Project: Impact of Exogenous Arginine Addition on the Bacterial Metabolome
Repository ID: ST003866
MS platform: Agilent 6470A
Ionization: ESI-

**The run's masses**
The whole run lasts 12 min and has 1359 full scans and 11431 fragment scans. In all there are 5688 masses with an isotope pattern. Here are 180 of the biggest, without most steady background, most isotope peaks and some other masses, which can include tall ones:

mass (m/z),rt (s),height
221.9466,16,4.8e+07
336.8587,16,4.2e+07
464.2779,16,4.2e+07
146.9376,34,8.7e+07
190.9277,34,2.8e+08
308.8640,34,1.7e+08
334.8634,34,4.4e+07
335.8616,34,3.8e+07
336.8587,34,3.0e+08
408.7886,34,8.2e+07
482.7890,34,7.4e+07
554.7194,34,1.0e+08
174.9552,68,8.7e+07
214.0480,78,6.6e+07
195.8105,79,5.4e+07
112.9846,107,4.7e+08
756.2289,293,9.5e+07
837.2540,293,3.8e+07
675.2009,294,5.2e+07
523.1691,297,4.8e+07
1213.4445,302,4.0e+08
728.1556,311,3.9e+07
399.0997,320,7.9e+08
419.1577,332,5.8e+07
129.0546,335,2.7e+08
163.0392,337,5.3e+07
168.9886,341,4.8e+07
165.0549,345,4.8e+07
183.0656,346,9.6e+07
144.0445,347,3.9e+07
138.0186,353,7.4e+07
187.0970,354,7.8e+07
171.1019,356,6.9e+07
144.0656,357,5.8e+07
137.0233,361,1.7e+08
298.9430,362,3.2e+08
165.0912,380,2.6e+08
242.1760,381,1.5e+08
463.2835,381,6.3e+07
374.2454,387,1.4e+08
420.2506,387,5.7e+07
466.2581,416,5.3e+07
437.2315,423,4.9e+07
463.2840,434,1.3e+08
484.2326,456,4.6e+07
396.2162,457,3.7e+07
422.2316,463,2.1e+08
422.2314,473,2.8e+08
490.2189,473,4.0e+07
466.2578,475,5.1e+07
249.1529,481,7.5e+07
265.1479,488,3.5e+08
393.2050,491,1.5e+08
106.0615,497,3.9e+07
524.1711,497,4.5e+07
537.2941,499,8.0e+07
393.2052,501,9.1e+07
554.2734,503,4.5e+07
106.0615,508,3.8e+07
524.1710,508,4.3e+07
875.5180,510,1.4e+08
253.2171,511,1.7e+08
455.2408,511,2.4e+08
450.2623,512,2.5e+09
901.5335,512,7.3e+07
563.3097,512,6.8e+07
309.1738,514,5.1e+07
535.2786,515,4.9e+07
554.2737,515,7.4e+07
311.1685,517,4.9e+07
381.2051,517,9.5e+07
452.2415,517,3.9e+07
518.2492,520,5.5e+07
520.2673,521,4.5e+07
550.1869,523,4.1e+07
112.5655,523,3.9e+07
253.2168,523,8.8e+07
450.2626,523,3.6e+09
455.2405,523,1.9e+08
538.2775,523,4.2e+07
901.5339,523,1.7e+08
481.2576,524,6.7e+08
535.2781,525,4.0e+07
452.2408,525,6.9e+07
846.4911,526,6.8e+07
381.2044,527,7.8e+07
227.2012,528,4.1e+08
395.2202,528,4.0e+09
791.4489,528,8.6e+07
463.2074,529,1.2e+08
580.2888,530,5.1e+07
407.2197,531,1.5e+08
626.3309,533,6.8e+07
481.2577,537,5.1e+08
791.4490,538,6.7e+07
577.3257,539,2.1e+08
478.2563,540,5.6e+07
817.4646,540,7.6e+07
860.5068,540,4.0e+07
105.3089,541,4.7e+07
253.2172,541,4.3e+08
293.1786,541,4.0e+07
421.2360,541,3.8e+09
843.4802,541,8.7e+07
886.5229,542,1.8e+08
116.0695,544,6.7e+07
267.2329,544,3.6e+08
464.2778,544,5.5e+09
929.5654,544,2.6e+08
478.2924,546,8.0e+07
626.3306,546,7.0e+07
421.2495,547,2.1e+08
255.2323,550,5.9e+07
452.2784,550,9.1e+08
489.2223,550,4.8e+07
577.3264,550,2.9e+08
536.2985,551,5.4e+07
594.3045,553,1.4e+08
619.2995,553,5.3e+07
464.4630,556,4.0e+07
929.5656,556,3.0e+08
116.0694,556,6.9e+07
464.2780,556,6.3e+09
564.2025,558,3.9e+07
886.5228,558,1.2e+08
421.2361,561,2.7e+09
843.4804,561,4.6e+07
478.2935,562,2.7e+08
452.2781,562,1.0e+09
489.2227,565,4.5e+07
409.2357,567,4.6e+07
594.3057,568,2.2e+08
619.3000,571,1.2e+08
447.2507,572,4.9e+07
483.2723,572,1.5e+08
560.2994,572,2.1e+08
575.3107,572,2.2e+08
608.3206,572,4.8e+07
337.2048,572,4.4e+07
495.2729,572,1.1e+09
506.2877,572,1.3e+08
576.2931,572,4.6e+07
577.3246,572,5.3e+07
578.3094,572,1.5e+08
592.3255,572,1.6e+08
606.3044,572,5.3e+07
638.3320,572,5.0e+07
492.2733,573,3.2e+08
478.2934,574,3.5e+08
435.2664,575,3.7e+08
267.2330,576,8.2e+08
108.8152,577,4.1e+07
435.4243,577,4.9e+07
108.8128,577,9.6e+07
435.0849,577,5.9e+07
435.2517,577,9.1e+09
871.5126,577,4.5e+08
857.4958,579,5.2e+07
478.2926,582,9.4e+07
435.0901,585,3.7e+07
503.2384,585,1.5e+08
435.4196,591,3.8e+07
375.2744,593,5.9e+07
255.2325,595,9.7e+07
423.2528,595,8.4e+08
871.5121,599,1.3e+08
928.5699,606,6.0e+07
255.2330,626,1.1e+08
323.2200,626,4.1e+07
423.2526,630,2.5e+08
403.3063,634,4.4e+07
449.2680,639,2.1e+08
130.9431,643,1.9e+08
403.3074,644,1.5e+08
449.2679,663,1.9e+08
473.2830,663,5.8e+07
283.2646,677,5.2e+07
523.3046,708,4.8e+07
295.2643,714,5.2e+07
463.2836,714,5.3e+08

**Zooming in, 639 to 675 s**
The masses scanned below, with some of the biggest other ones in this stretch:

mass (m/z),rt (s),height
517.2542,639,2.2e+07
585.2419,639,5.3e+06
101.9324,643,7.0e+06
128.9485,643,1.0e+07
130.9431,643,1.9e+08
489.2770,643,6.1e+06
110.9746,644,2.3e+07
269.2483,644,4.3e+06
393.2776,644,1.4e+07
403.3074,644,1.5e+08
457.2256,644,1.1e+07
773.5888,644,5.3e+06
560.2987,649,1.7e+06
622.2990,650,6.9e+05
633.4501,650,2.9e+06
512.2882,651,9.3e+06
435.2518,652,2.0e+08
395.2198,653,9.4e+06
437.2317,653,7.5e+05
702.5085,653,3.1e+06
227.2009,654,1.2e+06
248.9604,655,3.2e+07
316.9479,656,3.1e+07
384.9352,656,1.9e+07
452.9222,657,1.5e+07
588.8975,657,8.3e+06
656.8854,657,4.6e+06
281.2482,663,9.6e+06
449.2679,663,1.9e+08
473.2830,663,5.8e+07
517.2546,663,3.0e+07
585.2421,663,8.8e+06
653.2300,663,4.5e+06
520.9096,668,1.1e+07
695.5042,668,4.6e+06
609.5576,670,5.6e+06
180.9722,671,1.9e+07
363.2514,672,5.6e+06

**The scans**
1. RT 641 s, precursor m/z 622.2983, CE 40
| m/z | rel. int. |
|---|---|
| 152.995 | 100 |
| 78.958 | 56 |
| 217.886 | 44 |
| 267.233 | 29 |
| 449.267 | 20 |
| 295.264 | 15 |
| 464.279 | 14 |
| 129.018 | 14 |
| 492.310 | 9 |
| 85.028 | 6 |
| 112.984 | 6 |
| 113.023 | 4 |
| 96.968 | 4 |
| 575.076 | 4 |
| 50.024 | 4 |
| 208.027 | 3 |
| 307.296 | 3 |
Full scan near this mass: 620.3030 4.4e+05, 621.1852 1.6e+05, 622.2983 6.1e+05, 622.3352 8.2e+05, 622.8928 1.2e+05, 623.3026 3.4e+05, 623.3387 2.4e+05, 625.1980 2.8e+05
Ion formula C28H49NO12P-; adduct and structure open. Class: Glycerophospholipids.
Peak assignments:
m/z 78.958 O3P-
m/z 85.028 C4H5O2-
m/z 96.968 H2O4P-
m/z 113.023 C5H5O3-
m/z 129.018 C5H5O4-
m/z 152.995 C3H6O5P-

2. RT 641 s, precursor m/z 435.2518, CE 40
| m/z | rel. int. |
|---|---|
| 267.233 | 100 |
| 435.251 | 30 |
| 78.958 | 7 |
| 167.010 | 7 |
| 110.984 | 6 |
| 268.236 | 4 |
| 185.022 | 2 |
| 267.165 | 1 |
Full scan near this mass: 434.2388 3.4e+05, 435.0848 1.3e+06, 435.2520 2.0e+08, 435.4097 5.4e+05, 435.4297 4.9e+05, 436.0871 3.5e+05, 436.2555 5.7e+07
Lipid LPA 18:1 (C21H41O7P, [M-H]-); chains and positions are not fixed.
Peak assignments:
m/z 78.958 O3P-
m/z 110.984 CH4O4P-
m/z 167.010 C4H8O5P-
m/z 267.233 C17H31O2-
m/z 435.251 C21H40O7P- precursor

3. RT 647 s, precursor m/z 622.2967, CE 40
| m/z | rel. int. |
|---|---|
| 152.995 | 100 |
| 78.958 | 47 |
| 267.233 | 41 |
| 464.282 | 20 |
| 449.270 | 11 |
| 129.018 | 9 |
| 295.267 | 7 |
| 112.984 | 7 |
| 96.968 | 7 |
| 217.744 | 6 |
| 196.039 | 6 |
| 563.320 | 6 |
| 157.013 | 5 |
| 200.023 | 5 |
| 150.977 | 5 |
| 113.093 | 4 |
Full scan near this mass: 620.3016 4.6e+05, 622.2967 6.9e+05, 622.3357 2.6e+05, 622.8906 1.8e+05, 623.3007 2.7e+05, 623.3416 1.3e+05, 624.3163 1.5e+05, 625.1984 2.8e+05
Tentative composition C28H49NO12P-.
Peak assignments:
m/z 78.958 O3P-
m/z 96.968 H2O4P-
m/z 129.018 C5H5O4-
m/z 152.995 C3H6O5P-
m/z 157.013 C6H5O5-
m/z 267.233 C17H31O2-
m/z 449.270 C22H41O9-
m/z 464.282 C22H42NO9-

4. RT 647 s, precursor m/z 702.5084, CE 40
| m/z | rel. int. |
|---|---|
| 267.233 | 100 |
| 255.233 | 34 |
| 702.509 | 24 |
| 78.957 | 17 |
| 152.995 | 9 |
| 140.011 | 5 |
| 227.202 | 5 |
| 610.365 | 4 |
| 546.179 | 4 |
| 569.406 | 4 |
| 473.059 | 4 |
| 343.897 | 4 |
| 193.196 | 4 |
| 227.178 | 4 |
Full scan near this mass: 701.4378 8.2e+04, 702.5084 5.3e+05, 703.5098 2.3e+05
phosphatidylethanolamine; PE 16:0_17:1; C38H74NO8P; [M-H]-. Double-bond positions are not determined.
Peak assignments:
m/z 140.011 C2H7NO4P-
m/z 152.995 C3H6O5P-
m/z 255.233 C16H31O2-
m/z 267.233 C17H31O2-
m/z 569.406 C36H58O3P-
m/z 702.509 C38H73NO8P- precursor

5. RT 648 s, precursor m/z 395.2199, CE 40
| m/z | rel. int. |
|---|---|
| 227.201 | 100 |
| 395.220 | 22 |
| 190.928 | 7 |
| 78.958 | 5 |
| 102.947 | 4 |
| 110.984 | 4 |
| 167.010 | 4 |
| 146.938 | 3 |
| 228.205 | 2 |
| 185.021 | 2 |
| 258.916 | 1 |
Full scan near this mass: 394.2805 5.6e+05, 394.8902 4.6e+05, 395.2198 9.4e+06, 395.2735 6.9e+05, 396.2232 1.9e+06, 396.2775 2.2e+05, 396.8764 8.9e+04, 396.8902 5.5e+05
Ion C18H36O7P-, likely [M-H]- of C18H37O7P; structure open. Class: Glycerophospholipids.
Peak assignments:
m/z 78.958 O3P-
m/z 227.201 C14H27O2-
m/z 395.220 C18H36O7P- precursor
Structure candidates for C18H37O7P [M-H]-, most likely first:
CCCCCCCCCCCCCC(=O)OCC(O)COP(=O)(O)OC (in silico) 14%
(2-methoxy-3-phosphonooxypropyl) tetradecanoate, CCCCCCCCCCCCCC(=O)OCC(COP(=O)(O)O)OC 5%
CCCCCCCCCCCCCC(=O)OC(CO)COP(=O)(O)OC (in silico) 4%
something else 77%

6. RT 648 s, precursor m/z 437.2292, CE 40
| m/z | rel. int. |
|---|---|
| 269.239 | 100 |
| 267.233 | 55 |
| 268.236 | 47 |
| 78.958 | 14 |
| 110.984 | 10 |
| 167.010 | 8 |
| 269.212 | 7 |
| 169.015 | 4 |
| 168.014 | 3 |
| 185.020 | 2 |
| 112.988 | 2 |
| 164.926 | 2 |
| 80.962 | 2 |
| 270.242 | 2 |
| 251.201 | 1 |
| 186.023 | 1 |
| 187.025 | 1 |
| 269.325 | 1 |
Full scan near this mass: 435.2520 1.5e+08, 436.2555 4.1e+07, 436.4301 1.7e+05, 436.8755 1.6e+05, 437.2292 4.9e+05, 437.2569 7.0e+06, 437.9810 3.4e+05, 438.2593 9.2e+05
Tentative composition C20H38O8P-. This ion alone may not settle the call. The spectrum may be mixed.
Peak assignments:
m/z 78.958 O3P-
m/z 110.984 CH4O4P-
m/z 167.010 C4H8O5P-
m/z 267.233 C17H31O2-
m/z 269.212 C16H29O3-

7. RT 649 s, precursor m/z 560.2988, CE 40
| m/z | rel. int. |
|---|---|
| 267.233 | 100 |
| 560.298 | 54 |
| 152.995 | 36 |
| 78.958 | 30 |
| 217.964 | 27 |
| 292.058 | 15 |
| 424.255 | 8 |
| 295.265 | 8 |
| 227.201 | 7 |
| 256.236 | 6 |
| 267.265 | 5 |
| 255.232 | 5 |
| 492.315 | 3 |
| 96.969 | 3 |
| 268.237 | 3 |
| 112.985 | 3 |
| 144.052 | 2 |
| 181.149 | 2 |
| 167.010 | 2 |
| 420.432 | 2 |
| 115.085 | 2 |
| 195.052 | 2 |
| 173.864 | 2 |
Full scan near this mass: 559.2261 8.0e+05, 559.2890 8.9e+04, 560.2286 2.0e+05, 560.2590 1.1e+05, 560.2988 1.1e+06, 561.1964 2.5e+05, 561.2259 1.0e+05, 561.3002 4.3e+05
Ion formula C27H47NO9P-; adduct and structure open.
Peak assignments:
m/z 78.958 O3P-
m/z 152.995 C3H6O5P-
m/z 227.201 C14H27O2-
m/z 255.232 C16H31O2-
m/z 267.233 C17H31O2-
m/z 560.298 C27H47NO9P- precursor

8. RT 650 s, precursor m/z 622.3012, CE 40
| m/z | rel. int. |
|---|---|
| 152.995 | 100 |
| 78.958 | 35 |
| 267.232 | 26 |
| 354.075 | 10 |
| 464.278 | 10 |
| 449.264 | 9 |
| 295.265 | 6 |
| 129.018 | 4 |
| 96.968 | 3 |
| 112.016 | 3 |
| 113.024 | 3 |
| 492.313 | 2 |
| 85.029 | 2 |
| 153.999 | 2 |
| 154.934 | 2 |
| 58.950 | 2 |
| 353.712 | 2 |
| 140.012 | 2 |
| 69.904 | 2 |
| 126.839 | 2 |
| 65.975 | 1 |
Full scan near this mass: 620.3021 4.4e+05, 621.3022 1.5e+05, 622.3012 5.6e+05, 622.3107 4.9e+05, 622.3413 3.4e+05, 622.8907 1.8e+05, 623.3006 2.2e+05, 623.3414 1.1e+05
Ion formula C28H49NO12P-; adduct and structure open. Class: Glycerophospholipids.
Peak assignments:
m/z 78.958 O3P-
m/z 129.018 C5H5O4-
m/z 152.995 C3H6O5P-
m/z 267.232 C17H31O2-
m/z 449.264 C22H42O7P-
m/z 464.278 C22H43NO7P-

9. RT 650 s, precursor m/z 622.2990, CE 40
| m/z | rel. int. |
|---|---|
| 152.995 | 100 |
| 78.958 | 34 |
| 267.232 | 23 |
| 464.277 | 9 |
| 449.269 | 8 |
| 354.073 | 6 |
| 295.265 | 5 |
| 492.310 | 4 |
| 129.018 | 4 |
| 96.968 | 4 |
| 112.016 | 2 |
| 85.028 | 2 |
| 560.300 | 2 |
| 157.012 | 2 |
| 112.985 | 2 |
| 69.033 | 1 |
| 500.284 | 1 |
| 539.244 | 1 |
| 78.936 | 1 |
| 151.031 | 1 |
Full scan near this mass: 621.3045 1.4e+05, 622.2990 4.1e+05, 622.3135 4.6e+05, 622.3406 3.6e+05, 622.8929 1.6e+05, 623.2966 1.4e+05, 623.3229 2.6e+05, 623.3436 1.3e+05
Ion formula C28H49NO12P-; adduct and structure open.
Peak assignments:
m/z 78.958 O3P-
m/z 96.968 H2O4P-
m/z 129.018 C5H5O4-
m/z 152.995 C3H6O5P-
m/z 267.232 C17H31O2-
m/z 464.277 C22H43NO7P-

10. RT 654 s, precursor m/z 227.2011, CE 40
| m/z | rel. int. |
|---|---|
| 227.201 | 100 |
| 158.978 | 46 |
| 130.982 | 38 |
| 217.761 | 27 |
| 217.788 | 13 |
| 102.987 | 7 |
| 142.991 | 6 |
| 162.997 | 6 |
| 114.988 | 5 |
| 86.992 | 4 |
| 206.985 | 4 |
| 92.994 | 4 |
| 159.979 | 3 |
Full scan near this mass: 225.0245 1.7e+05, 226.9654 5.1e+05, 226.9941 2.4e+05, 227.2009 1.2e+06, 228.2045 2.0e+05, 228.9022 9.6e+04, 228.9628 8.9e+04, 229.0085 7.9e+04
Tentative composition C14H27O2-. Possibly formed in the source. Much of the strong signal is not assigned to this ion.

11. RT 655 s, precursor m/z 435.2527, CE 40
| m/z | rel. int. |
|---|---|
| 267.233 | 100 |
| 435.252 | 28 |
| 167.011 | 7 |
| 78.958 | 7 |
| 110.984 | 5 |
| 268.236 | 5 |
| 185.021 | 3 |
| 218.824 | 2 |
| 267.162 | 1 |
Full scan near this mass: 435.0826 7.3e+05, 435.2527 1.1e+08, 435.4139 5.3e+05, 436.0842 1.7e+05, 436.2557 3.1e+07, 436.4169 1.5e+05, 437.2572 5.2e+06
Tentative composition C21H40O7P-. This ion alone may not settle the call.

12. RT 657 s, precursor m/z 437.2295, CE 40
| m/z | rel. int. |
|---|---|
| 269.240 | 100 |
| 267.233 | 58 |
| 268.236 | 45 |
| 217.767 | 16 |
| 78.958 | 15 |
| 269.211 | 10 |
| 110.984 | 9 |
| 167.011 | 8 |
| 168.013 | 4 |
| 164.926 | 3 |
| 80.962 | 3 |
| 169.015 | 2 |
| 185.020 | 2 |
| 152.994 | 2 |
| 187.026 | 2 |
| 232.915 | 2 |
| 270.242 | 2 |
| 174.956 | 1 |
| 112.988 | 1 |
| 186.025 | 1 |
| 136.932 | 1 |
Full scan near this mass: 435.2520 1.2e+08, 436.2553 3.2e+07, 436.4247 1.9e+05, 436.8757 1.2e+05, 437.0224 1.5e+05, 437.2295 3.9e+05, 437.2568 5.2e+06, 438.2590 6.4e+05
Tentative composition C20H38O8P-. This ion alone may not settle the call. The spectrum may be mixed.
Peak assignments:
m/z 78.958 O3P-
m/z 110.984 CH4O4P-
m/z 167.011 C4H8O5P-
m/z 267.233 C17H31O2-
m/z 269.211 C16H29O3-

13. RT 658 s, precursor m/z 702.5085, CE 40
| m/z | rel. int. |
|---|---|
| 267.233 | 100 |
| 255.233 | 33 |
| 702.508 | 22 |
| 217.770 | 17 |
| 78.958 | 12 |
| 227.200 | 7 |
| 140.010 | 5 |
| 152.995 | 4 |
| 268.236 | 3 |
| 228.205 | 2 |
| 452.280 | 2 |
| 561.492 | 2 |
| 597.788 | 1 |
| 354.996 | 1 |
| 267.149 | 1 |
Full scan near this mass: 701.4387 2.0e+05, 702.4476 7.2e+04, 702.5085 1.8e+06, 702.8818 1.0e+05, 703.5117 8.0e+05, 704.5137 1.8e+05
Lipid: PE 16:0_17:1 (C38H74NO8P, [M-H]-).
Peak assignments:
m/z 78.958 O3P-
m/z 140.010 C2H7NO4P-
m/z 227.200 C14H27O2-
m/z 255.233 C16H31O2-
m/z 267.233 C17H31O2-
m/z 702.508 C38H73NO8P- precursor

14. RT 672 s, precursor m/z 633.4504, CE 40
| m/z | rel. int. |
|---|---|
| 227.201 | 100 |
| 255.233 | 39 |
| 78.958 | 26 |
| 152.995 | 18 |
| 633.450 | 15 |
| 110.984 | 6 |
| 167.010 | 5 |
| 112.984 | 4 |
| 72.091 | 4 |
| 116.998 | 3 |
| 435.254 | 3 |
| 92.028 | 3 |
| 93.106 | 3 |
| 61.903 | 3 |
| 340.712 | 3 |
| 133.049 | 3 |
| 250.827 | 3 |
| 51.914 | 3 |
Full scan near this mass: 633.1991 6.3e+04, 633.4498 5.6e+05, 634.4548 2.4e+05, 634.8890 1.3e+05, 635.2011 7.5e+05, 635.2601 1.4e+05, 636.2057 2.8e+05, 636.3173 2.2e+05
Ion C34H66O8P-, likely [M-H]- of C34H67O8P; structure open. Class: Glycerophospholipids.
Peak assignments:
m/z 78.958 O3P-
m/z 110.984 CH4O4P-
m/z 152.995 C3H6O5P-
m/z 167.010 C4H8O5P-
m/z 227.201 C14H27O2-
m/z 633.450 C34H66O8P- precursor
Structure candidates for C34H67O8P [M-H]-, most likely first:
CCCCCCCCCCCCCCCC(=O)OCC(COP(=O)(O)OC)OC(=O)CCCCCCCCCCCCC 28%
CCCCCCCCCCCCCCCC(=O)OC(COC(=O)CCCCCCCCCCCCC)COP(=O)(O)OC 22%
something else 50%

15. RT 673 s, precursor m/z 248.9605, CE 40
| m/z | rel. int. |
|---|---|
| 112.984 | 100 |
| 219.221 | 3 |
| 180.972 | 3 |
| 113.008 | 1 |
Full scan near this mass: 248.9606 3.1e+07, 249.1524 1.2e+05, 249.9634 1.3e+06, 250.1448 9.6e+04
Probably not a sample metabolite as such: salt cluster ion, C4O4F6Na-.

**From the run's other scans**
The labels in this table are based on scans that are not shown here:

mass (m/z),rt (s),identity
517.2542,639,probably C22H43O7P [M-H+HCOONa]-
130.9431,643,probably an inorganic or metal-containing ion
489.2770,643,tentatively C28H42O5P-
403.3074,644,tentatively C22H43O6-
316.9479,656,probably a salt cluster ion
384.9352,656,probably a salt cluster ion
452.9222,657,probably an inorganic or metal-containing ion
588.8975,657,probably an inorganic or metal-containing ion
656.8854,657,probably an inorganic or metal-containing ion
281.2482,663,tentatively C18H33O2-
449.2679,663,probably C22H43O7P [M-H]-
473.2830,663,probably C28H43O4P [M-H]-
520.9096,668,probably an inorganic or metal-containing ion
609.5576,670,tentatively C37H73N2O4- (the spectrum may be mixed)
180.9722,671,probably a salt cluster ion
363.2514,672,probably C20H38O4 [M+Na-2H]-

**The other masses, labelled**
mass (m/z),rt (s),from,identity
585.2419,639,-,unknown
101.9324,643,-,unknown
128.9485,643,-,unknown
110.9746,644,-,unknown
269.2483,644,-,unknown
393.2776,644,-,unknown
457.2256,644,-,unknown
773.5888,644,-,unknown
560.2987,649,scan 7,C27H47NO9P-
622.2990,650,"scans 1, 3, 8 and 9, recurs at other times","C28H49NO12P- (perhaps background, or a peak's tail)"
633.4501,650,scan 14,probably C34H67O8P [M-H]-
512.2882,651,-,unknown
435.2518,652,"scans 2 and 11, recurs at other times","LPA 18:1, C21H41O7P [M-H]- (perhaps background, or a peak's tail)"
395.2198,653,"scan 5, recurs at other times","probably C18H37O7P [M-H]- (perhaps background, or a peak's tail)"
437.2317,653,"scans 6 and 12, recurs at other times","tentatively C20H38O8P- (the spectrum may be mixed) (perhaps background, or a peak's tail)"
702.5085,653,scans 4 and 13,"PE 16:0_17:1, C38H74NO8P [M-H]-"
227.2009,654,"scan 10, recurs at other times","tentatively C14H27O2- (the spectrum may be mixed) (perhaps background, or a peak's tail)"
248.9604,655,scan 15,probably a salt cluster ion
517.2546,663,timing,probably [M-H+HCOONa]- of the molecule that gives 449.2679 (C22H43O7P)
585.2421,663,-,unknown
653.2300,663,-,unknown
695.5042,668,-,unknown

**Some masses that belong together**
- At 663 s, 2 masses probably come from one molecule, C22H43O7P: 449.2679 [M-H]- and 517.2546 [M-H+HCOONa]-.